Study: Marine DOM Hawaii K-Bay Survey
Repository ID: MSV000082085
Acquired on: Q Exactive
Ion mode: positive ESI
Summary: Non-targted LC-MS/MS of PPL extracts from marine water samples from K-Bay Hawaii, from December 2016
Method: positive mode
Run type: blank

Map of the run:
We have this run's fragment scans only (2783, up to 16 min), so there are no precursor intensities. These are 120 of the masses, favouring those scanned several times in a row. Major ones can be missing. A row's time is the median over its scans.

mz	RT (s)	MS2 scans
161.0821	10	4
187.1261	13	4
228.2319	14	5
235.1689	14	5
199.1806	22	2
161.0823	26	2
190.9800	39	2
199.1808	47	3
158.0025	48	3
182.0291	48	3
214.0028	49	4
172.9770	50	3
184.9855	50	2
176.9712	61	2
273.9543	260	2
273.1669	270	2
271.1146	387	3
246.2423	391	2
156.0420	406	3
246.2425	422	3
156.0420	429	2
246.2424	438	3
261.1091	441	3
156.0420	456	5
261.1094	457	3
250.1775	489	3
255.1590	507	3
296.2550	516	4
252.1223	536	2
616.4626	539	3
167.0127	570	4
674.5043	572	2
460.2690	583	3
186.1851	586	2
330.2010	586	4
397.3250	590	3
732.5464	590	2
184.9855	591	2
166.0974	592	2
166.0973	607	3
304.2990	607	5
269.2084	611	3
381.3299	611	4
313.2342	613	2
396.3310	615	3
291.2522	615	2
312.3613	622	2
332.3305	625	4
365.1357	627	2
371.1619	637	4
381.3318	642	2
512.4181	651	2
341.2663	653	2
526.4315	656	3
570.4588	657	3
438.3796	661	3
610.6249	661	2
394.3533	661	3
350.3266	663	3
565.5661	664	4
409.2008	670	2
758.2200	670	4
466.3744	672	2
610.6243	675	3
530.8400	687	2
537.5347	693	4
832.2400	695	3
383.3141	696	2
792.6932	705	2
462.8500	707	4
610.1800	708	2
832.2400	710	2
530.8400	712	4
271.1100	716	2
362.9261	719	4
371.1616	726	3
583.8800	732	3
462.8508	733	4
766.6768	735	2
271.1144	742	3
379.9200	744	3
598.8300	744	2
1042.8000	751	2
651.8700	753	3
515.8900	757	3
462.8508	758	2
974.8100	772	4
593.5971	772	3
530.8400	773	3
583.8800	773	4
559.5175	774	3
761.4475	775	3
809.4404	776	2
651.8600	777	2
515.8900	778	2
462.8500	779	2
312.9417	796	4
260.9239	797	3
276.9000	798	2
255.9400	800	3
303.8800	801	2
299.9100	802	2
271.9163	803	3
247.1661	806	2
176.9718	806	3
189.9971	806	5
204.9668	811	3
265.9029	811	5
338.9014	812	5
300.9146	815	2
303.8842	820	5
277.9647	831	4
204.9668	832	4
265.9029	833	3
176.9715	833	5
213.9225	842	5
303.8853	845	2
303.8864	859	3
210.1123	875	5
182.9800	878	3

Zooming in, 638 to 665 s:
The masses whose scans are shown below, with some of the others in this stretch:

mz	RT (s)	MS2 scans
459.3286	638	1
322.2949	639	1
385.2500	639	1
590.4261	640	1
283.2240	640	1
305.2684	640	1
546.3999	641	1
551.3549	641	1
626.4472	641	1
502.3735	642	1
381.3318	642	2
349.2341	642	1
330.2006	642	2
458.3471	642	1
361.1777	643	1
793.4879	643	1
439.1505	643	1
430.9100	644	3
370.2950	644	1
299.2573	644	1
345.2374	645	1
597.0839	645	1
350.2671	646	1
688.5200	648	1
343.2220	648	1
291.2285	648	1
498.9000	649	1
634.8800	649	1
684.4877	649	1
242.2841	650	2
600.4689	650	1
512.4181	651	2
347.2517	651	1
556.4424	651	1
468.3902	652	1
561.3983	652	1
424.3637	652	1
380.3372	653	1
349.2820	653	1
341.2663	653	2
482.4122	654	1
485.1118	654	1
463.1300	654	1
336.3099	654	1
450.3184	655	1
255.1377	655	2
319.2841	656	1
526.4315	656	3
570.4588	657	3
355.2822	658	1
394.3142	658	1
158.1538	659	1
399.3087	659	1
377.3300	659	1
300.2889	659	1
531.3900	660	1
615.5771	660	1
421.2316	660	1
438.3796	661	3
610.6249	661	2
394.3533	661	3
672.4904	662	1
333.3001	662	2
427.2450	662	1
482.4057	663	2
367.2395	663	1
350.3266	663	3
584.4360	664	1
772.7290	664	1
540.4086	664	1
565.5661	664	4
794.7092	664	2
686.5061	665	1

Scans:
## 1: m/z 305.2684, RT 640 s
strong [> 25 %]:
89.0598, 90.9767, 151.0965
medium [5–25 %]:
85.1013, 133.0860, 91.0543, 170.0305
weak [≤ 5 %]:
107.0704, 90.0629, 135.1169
Tentatively 2-[2-(2-undecoxyethoxy)ethoxy]ethanol, CCCCCCCCCCCOCCOCCOCCO or a related isomer (C17H36O4, [M+H]+). Confidence 0.62. Class: Organooxygen compounds.
Peak assignments: m/z 85.1013 C6H13+; m/z 91.0543 C7H7+; m/z 107.0704 C4H11O3+; m/z 151.0965 C6H15O4+

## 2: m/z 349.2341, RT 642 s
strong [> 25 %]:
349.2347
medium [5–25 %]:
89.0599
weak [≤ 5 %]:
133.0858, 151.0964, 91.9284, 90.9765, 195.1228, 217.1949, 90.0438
Elutes with scan 1, and the two masses fit one molecule, C17H36O4, as [M+H]+ there and [M+2Na-H]+ here. From this scan alone: Ion formula probably C19H34NaO4+. Confidence 0.56.
Peak assignments: m/z 151.0964 C6H15O4+; m/z 217.1949 C16H25+; m/z 349.2347 C19H34NaO4+ (precursor)

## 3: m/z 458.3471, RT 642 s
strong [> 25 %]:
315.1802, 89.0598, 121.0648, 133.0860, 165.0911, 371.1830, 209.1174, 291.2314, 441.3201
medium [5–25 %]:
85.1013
C25H48NO6+; most likely C25H44O6 as [M+NH4]+. No structure assigned. Confidence 0.98. Class: Benzene and substituted derivatives.
Peak assignments: m/z 85.1013 C6H13+; m/z 121.0648 C8H9O+; m/z 165.0911 C10H13O2+; m/z 209.1174 C12H17O3+; m/z 315.1802 C16H27O6+; m/z 441.3201 C25H45O6+ (loss of NH3)
Ranked candidates for C25H44O6 [M+NH4]+: CCCCCCC(C)(C)c1ccc(OCCOCCOCCOCCOCCO)cc1, p=0.28; CCCCCCCCCc1ccc(OCCOCCOCCOCCOCCO)cc1, p=0.14; none of these, p=0.58

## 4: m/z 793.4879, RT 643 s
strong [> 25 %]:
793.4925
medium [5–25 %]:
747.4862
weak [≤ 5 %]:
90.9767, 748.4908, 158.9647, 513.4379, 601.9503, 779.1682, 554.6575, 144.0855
Neutral losses: CH2O2 to 747.4862. Formula: undetermined. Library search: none.

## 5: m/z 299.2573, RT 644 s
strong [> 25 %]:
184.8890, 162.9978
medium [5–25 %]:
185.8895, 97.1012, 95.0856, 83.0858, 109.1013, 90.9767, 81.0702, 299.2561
The ion is C18H35O3+. A better scan would help confirm this. Much of the strong signal is not assigned to this ion.

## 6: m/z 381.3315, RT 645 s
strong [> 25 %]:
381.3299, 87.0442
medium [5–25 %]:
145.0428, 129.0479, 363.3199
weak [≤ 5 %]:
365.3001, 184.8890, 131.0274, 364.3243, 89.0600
Neutral losses: H2O to 363.3199. Formula: undetermined. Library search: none.

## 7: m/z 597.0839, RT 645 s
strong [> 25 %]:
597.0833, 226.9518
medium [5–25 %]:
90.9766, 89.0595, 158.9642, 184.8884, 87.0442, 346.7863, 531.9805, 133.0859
Reads as inorganic or metal-containing ion. Confidence 0.80.

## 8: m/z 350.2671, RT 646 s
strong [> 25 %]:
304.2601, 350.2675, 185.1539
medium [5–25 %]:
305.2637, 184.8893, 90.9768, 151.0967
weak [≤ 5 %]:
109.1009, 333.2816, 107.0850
Ion formula probably C21H36NO3+.

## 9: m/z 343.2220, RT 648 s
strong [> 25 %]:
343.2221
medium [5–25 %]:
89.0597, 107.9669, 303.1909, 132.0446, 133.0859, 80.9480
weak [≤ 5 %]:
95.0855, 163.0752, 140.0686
Ion formula probably C17H31N2O5+. Confidence 0.51.
Peak assignments: m/z 95.0855 C7H11+; m/z 132.0446 C8H6NO+; m/z 163.0752 C10H11O2+; m/z 303.1909 C14H27N2O5+ (loss of C3H4); m/z 343.2221 C17H31N2O5+ (precursor)

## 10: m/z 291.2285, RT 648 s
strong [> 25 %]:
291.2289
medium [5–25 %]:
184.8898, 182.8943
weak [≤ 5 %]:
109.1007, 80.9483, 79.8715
The ion is C17H32NaO2+. This ion alone may not settle the call.

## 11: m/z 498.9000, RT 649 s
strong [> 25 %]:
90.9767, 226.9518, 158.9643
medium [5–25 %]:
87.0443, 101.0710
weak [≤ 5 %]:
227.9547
Reads as salt cluster ion. Confidence 0.96.

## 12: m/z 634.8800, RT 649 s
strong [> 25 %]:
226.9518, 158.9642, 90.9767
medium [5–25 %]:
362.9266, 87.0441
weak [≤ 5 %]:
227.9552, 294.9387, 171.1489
Reads as salt cluster ion. Confidence 0.80.

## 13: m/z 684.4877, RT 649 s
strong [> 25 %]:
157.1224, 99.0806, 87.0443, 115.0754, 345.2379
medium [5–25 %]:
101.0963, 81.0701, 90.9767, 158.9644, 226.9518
Formula: undetermined. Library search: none.

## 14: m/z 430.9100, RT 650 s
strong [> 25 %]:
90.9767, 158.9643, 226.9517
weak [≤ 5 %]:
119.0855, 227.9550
Reads as salt cluster ion. Confidence 0.80.

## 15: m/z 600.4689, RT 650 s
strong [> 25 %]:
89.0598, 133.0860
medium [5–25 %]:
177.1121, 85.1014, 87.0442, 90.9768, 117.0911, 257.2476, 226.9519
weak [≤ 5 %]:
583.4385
C30H66NO10+; most likely C30H62O10 as [M+NH4]+. No structure assigned. Confidence 0.91. Class: Organooxygen compounds. A better scan would help confirm this.
Peak assignments: m/z 85.1014 C6H13+; m/z 87.0442 C4H7O2+; m/z 89.0598 C4H9O2+; m/z 117.0911 C6H13O2+; m/z 133.0860 C6H13O3+; m/z 177.1121 C8H17O4+; m/z 257.2476 C16H33O2+
Ranked candidates for C30H62O10 [M+NH4]+: CCCCCCCCCCOCC(C)OCC(C)OCCOCCOCCOCCOCCOCCOCCO, p=0.46; Polidocanol, CCCCCCCCCCCCOCCOCCOCCOCCOCCOCCOCCOCCOCCO, p=0.03; none of these, p=0.51

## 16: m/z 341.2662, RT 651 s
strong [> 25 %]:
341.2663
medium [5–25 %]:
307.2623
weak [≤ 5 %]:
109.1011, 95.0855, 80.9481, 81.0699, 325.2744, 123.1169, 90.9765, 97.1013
Ion formula probably C18H38NaO4+.

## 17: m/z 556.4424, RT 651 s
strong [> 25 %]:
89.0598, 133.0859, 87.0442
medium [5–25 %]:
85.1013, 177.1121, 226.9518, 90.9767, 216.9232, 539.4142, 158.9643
Tentatively Octaethylene glycol monododecyl ether, CCCCCCCCCCCCOCCOCCOCCOCCOCCOCCOCCOCCO or a related isomer (C28H58O9, [M+NH4]+). Confidence 0.56. Class: Organooxygen compounds.
Peak assignments: m/z 85.1013 C6H13+; m/z 87.0442 C4H7O2+; m/z 89.0598 C4H9O2+; m/z 133.0859 C6H13O3+; m/z 177.1121 C8H17O4+; m/z 539.4142 C28H59O9+ (loss of NH3)

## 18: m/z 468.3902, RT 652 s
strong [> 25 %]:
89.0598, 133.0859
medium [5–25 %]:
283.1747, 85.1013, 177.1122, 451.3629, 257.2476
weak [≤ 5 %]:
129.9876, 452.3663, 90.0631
C24H54NO7+; most likely C24H50O7 as [M+NH4]+. No structure assigned. Confidence 0.81. Class: Organooxygen compounds.
Peak assignments: m/z 85.1013 C6H13+; m/z 257.2476 C16H33O2+; m/z 283.1747 C12H27O7+; m/z 451.3629 C24H51O7+ (loss of NH3)
Ranked candidates for C24H50O7 [M+NH4]+: Hexaethylene glycol monododecyl ether, CCCCCCCCCCCCOCCOCCOCCOCCOCCOCCO, p=0.38; CCCCCCCCCCC(C)OCCOCCOCCOCCOCCOCCO (in silico), p=0.05; none of these, p=0.57

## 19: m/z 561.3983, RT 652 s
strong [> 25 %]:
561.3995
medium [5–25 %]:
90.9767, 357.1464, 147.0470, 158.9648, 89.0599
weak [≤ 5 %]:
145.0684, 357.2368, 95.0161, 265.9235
Comes out with scan 17, and together they fit one molecule, C28H58O9, as [M+NH4]+ there and [M+Na]+ here. So this ion is probably C28H58NaO9+.

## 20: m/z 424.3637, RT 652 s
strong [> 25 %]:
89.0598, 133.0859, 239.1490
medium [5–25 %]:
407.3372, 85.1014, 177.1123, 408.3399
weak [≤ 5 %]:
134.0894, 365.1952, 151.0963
[M+NH4]+ of C22H46O6; probably Laureth-5, CCCCCCCCCCCCOCCOCCOCCOCCOCCO or a near isomer. Confidence 0.81. Class: Organooxygen compounds.
Peak assignments: m/z 85.1014 C6H13+; m/z 151.0963 C6H15O4+; m/z 239.1490 C10H23O6+; m/z 407.3372 C22H47O6+ (loss of NH3)

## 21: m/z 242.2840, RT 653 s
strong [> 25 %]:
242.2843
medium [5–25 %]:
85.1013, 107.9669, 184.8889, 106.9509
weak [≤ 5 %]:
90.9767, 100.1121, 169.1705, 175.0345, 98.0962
The ion is C16H36N+.

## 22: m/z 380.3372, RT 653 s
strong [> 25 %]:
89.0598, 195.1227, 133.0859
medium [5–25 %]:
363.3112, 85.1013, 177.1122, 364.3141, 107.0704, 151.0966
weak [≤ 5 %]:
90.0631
[M+NH4]+ of C20H42O5; probably 3,6,9,12-Tetraoxatetracosan-1-ol, CCCCCCCCCCCCOCCOCCOCCOCCO or a near isomer. Confidence 0.81. Class: Organooxygen compounds.
Peak assignments: m/z 85.1013 C6H13+; m/z 107.0704 C4H11O3+; m/z 151.0966 C6H15O4+; m/z 195.1227 C8H19O5+; m/z 363.3112 C20H43O5+ (loss of NH3)

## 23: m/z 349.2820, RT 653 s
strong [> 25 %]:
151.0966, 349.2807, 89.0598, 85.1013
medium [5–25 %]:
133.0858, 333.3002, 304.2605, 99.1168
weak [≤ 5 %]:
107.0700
Neutral losses: CH3NO to 304.2605. Formula: undetermined. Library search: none.

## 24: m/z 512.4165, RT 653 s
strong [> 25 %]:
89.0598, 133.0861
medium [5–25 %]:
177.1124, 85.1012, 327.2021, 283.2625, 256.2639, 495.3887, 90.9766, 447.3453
Tentatively Dodecylheptaglycol, CCCCCCCCCCCCOCCOCCOCCOCCOCCOCCOCCO or a related isomer (C26H54O8, [M+NH4]+). Confidence 0.69. Class: Organooxygen compounds.
Peak assignments: m/z 85.1012 C6H13+; m/z 89.0598 C4H9O2+; m/z 133.0861 C6H13O3+; m/z 177.1124 C8H17O4+; m/z 256.2639 C16H34NO+; m/z 327.2021 C14H31O8+; m/z 495.3887 C26H55O8+ (loss of NH3)

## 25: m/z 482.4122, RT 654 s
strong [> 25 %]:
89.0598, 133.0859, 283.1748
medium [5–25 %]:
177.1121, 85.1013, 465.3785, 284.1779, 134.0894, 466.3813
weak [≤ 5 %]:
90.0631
Formula: undetermined. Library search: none.

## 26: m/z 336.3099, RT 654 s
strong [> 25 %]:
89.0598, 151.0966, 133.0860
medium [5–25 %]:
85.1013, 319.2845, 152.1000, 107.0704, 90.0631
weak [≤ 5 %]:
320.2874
[M+NH4]+ of C18H38O4; probably Triethylene Glycol Monododecyl Ether, CCCCCCCCCCCCOCCOCCOCCO or a near isomer. Confidence 0.72. Class: Organooxygen compounds.
Peak assignments: m/z 85.1013 C6H13+; m/z 107.0704 C4H11O3+; m/z 151.0966 C6H15O4+; m/z 319.2845 C18H39O4+ (loss of NH3)

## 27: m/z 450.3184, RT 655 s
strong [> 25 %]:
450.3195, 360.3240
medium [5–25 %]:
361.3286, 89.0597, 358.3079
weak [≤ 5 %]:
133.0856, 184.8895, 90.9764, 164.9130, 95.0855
Ion formula probably C24H45NNaO5+. Confidence 0.66.
Peak assignments: m/z 358.3079 C22H41NNaO+ (loss of C2H4O4); m/z 450.3195 C24H45NNaO5+ (precursor)

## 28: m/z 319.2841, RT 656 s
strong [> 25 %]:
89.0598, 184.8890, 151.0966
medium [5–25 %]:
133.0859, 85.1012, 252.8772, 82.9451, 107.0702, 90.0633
Elutes with scan 26, and together they fit one molecule, C18H38O4, as [M+NH4]+ there and [M+H]+ here. Tentatively Triethylene Glycol Monododecyl Ether, CCCCCCCCCCCCOCCOCCOCCO or a related isomer (C18H38O4, [M+H]+). Confidence 0.70. Class: Organooxygen compounds.
Peak assignments: m/z 85.1012 C6H13+; m/z 107.0702 C4H11O3+; m/z 151.0966 C6H15O4+

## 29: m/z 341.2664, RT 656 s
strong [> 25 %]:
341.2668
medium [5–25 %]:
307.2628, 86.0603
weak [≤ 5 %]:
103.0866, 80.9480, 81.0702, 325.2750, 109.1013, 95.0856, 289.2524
Elutes with scan 26, and together they fit one molecule, C18H38O4, as [M+NH4]+ there and [M+Na]+ here. From this scan alone: Ion formula probably C20H37O4+. A better scan would help confirm this.

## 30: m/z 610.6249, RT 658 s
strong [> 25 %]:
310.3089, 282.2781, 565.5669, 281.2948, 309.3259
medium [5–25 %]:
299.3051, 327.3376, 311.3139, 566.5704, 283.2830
Ion formula probably C38H80N3O2+. This ion alone may not settle the call. Confidence 0.90.
Peak assignments: m/z 281.2948 C18H37N2+; m/z 282.2781 C18H36NO+; m/z 299.3051 C18H39N2O+; m/z 309.3259 C20H41N2+; m/z 310.3089 C20H40NO+; m/z 327.3376 C20H43N2O+; m/z 565.5669 C36H73N2O2+ (loss of C2H7N)

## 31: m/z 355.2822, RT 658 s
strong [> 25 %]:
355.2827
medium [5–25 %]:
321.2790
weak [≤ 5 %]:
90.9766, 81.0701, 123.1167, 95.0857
The ion is C19H40NaO4+. This ion alone may not settle the call.

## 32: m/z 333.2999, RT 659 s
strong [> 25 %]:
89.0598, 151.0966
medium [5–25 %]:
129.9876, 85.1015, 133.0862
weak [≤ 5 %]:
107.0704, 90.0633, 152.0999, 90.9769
Tentatively 2-[2-(2-tridecoxyethoxy)ethoxy]ethanol, CCCCCCCCCCCCCOCCOCCOCCO or a related isomer (C19H40O4, [M+H]+). Confidence 0.66. Class: Organooxygen compounds.
Peak assignments: m/z 85.1015 C6H13+; m/z 107.0704 C4H11O3+; m/z 151.0966 C6H15O4+

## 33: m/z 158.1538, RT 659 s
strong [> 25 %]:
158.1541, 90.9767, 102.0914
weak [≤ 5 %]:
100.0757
C9H20NO+; most likely C9H19NO as [M+H]+. No structure assigned.

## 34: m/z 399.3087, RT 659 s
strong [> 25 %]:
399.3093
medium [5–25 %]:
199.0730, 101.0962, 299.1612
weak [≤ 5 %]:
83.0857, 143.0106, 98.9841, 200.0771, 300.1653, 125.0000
The ion is C21H44NaO5+. This ion alone may not settle the call.

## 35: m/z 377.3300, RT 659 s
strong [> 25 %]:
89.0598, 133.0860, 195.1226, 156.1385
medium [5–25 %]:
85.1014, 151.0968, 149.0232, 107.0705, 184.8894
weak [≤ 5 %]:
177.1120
Formula: undetermined. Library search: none.

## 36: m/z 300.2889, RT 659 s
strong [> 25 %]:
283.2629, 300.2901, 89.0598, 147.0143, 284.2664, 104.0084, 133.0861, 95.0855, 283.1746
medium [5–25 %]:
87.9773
The ion is C18H38NO2+.

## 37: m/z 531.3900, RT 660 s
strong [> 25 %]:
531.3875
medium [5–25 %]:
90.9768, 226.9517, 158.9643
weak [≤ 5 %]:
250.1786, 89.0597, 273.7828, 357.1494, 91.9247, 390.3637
Ion formula probably C27H56NaO8+. This ion alone may not settle the call.

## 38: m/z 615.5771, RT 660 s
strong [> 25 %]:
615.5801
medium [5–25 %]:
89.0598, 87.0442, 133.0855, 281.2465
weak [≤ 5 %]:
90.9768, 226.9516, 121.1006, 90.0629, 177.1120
Tentatively CCCCCCCCCCCCCCCCCC(=O)NCCNC(=O)CCCCCCCCCCCCCCCCC or a related isomer (C38H76N2O2, [M+Na]+). Confidence 0.68. Class: Fatty Acyls. This ion alone may not settle the call.
Peak assignments: m/z 87.0442 C4H7O2+; m/z 121.1006 C9H13+; m/z 615.5801 C38H76N2NaO2+ (precursor)

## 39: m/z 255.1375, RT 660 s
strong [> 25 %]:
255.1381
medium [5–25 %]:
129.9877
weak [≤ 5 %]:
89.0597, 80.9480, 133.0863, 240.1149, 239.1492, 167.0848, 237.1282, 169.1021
Ion formula probably C17H19O2+. The call may need more than this one scan.

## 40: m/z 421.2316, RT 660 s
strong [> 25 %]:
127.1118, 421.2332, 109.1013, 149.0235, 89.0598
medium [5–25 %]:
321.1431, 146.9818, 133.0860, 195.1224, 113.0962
[M+Na]+ of C18H39O7P; best candidate, uncertain: Tri(butoxyethyl)phosphate, CCCCOCCOP(=O)(OCCOCCCC)OCCOCCCC. Confidence 0.64. Class: Organic phosphoric acids and derivatives.
Peak assignments: m/z 89.0598 C4H9O2+; m/z 109.1013 C8H13+; m/z 113.0962 C7H13O+; m/z 127.1118 C8H15O+; m/z 133.0860 C6H13O3+; m/z 146.9818 C2H5NaO4P+; m/z 321.1431 C12H27NaO6P+; m/z 421.2332 C18H39NaO7P+ (precursor)
Ranked candidates for C18H39O7P [M+Na]+: Tri(butoxyethyl)phosphate, CCCCOCCOP(=O)(OCCOCCCC)OCCOCCCC, p=0.64; none of these, p=0.36

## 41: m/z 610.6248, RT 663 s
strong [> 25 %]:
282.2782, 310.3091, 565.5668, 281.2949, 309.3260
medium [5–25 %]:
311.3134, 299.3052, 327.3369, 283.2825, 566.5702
Appears at about the same time as scan 38, and together they fit one molecule, C38H76N2O2, as [M+Na]+ there and [M+NH4]+ here. From this scan alone: Neutral losses: C2H7N to 565.5668. Ranked ion formulas (unconfirmed): C38H80N3O2+, score 0.74. Top candidate: [M+H]+ of C38H79N3O2. If C38H80N3O2+: fragments: 565.5668 C36H73N2O2+, 327.3369 C20H43N2O+, 310.3091 C20H40NO+, 309.3260 C20H41N2+, 299.3052 C18H39N2O+, 282.2782 C18H36NO+, 281.2949 C18H37N2+. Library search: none.

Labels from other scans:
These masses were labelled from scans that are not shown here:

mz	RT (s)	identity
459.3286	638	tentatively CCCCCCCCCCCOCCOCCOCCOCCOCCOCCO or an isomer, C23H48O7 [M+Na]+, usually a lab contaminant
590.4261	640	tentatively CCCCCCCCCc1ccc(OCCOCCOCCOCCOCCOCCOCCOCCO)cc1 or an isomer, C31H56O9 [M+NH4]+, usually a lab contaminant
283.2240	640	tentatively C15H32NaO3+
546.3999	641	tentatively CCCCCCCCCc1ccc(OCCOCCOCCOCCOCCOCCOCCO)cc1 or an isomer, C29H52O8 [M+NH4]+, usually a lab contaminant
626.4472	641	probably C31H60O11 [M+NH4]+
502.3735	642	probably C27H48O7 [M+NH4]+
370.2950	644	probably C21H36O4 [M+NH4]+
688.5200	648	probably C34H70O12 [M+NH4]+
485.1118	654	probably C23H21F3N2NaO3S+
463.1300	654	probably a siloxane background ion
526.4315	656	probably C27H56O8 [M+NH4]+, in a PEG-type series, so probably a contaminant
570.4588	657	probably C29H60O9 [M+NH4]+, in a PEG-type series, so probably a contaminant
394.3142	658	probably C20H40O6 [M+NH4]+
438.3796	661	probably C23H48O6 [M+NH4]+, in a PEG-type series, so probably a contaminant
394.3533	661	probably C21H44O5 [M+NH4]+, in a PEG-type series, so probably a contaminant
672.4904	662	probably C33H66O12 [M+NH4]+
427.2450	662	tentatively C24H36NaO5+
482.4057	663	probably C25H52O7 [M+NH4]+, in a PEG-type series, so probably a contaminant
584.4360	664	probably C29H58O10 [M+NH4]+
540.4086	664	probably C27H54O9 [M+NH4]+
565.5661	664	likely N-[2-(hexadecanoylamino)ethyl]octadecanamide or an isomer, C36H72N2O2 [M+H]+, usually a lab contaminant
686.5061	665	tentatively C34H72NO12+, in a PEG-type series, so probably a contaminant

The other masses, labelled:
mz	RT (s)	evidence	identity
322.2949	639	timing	probably [M+NH4]+ of the molecule that gives 305.2684 (tentatively 2-[2-(2-undecoxyethoxy)ethoxy]ethanol or an isomer), usually a lab contaminant
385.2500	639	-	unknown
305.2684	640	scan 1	tentatively 2-[2-(2-undecoxyethoxy)ethoxy]ethanol or an isomer, C17H36O4 [M+H]+, usually a lab contaminant
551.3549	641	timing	probably [M+Na]+ of the molecule that gives 546.3999 (tentatively CCCCCCCCCc1ccc(OCCOCCOCCOCCOCCOCCOCCO)cc1 or an isomer), usually a lab contaminant
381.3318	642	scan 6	unknown
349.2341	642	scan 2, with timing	tentatively C19H34NaO4+, though it may just be [M+2Na-H]+ of the molecule that gives 305.2684 (tentatively 2-[2-(2-undecoxyethoxy)ethoxy]ethanol or an isomer), usually a lab contaminant
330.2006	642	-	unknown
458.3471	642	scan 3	probably C25H44O6 [M+NH4]+
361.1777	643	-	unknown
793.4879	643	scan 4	unknown
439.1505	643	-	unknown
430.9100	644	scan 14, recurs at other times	probably a salt cluster ion (perhaps background, or a peak's tail)
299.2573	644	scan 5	probably C18H35O3+ (the spectrum may be mixed)
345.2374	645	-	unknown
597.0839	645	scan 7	probably an inorganic or metal-containing ion
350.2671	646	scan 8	tentatively C21H36NO3+
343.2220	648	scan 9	tentatively C17H31N2O5+
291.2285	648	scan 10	probably C17H32NaO2+
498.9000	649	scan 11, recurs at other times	probably a salt cluster ion (perhaps background, or a peak's tail)
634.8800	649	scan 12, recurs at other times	probably a salt cluster ion (perhaps background, or a peak's tail)
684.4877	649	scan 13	unknown
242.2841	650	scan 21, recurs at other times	probably C16H36N+ (perhaps background, or a peak's tail)
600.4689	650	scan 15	probably C30H62O10 [M+NH4]+, in a PEG-type series, so probably a contaminant
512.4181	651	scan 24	tentatively Dodecylheptaglycol or an isomer, C26H54O8 [M+NH4]+, usually a lab contaminant
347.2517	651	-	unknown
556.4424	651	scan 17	tentatively Octaethylene glycol monododecyl ether or an isomer, C28H58O9 [M+NH4]+, usually a lab contaminant
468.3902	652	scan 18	probably C24H50O7 [M+NH4]+, in a PEG-type series, so probably a contaminant
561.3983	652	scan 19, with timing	probably [M+Na]+ of the molecule that gives 556.4424 (tentatively Octaethylene glycol monododecyl ether or an isomer), usually a lab contaminant
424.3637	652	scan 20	likely Laureth-5 or an isomer, C22H46O6 [M+NH4]+, usually a lab contaminant
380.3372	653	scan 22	likely 3,6,9,12-Tetraoxatetracosan-1-ol or an isomer, C20H42O5 [M+NH4]+, usually a lab contaminant
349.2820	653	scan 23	unknown
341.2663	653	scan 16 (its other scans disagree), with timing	probably [M+Na]+ of the molecule that gives 336.3099 (likely Triethylene Glycol Monododecyl Ether or an isomer), usually a lab contaminant
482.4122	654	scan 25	unknown
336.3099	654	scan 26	likely Triethylene Glycol Monododecyl Ether or an isomer, C18H38O4 [M+NH4]+, usually a lab contaminant
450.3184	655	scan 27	tentatively C24H45NNaO5+
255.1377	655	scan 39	tentatively C17H19O2+
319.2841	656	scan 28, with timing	probably [M+H]+ of the molecule that gives 336.3099 (likely Triethylene Glycol Monododecyl Ether or an isomer), usually a lab contaminant
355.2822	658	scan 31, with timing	probably [M+Na]+ of the molecule that gives 333.3001 (tentatively 2-[2-(2-tridecoxyethoxy)ethoxy]ethanol or an isomer), usually a lab contaminant
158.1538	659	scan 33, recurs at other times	probably C9H19NO [M+H]+ (perhaps background, or a peak's tail)
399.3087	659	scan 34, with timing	probably [M+Na]+ of the molecule that gives 394.3533 (C21H44O5), in a PEG-type series, so probably a contaminant
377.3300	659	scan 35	unknown
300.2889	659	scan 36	probably C18H38NO2+
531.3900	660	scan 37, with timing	probably [M+Na]+ of the molecule that gives 526.4315 (C27H56O8), in a PEG-type series, so probably a contaminant
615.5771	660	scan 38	tentatively CCCCCCCCCCCCCCCCCC(=O)NCCNC(=O)CCCCCCCCCCCCCCCCC or an isomer, C38H76N2O2 [M+Na]+, usually a lab contaminant
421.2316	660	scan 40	tentatively Tri(butoxyethyl)phosphate, C18H39O7P [M+Na]+, usually a lab contaminant
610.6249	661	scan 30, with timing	probably [M+NH4]+ of the molecule that gives 615.5771 (C38H76N2O2), usually a lab contaminant
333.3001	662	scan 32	tentatively 2-[2-(2-tridecoxyethoxy)ethoxy]ethanol or an isomer, C19H40O4 [M+H]+, usually a lab contaminant
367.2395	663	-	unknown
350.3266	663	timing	probably [M+NH4]+ of the molecule that gives 333.3001 (tentatively 2-[2-(2-tridecoxyethoxy)ethoxy]ethanol or an isomer), usually a lab contaminant
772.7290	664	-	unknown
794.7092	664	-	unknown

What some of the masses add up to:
- At 640 s, 2 masses probably come from one molecule, tentatively 2-[2-(2-undecoxyethoxy)ethoxy]ethanol or an isomer (C17H36O4), usually a lab contaminant: 305.2684 [M+H]+ and 322.2949 [M+NH4]+.
- At 641 s, 2 masses probably come from one molecule, tentatively CCCCCCCCCc1ccc(OCCOCCOCCOCCOCCOCCOCCO)cc1 or an isomer (C29H52O8), usually a lab contaminant: 546.3999 [M+NH4]+ and 551.3549 [M+Na]+.
- At 651 s, 2 masses probably come from one molecule, tentatively Octaethylene glycol monododecyl ether or an isomer (C28H58O9), usually a lab contaminant: 556.4424 [M+NH4]+ and 561.3983 [M+Na]+.
- At 654 s, 3 masses probably come from one molecule, likely Triethylene Glycol Monododecyl Ether or an isomer (C18H38O4), usually a lab contaminant: 336.3099 [M+NH4]+, 319.2841 [M+H]+ and 341.2663 [M+Na]+.
- At 656 s, 2 masses probably come from one molecule, C27H56O8, in a PEG-type series, so probably a contaminant: 526.4315 [M+NH4]+ and 531.3900 [M+Na]+.
- At 660 s, 2 masses probably come from one molecule, tentatively CCCCCCCCCCCCCCCCCC(=O)NCCNC(=O)CCCCCCCCCCCCCCCCC or an isomer (C38H76N2O2), usually a lab contaminant: 615.5771 [M+Na]+ and 610.6249 [M+NH4]+.
- At 661 s, 2 masses probably come from one molecule, C21H44O5, in a PEG-type series, so probably a contaminant: 394.3533 [M+NH4]+ and 399.3087 [M+Na]+.
- At 662 s, 3 masses probably come from one molecule, tentatively 2-[2-(2-tridecoxyethoxy)ethoxy]ethanol or an isomer (C19H40O4), usually a lab contaminant: 333.3001 [M+H]+, 355.2822 [M+Na]+ and 350.3266 [M+NH4]+.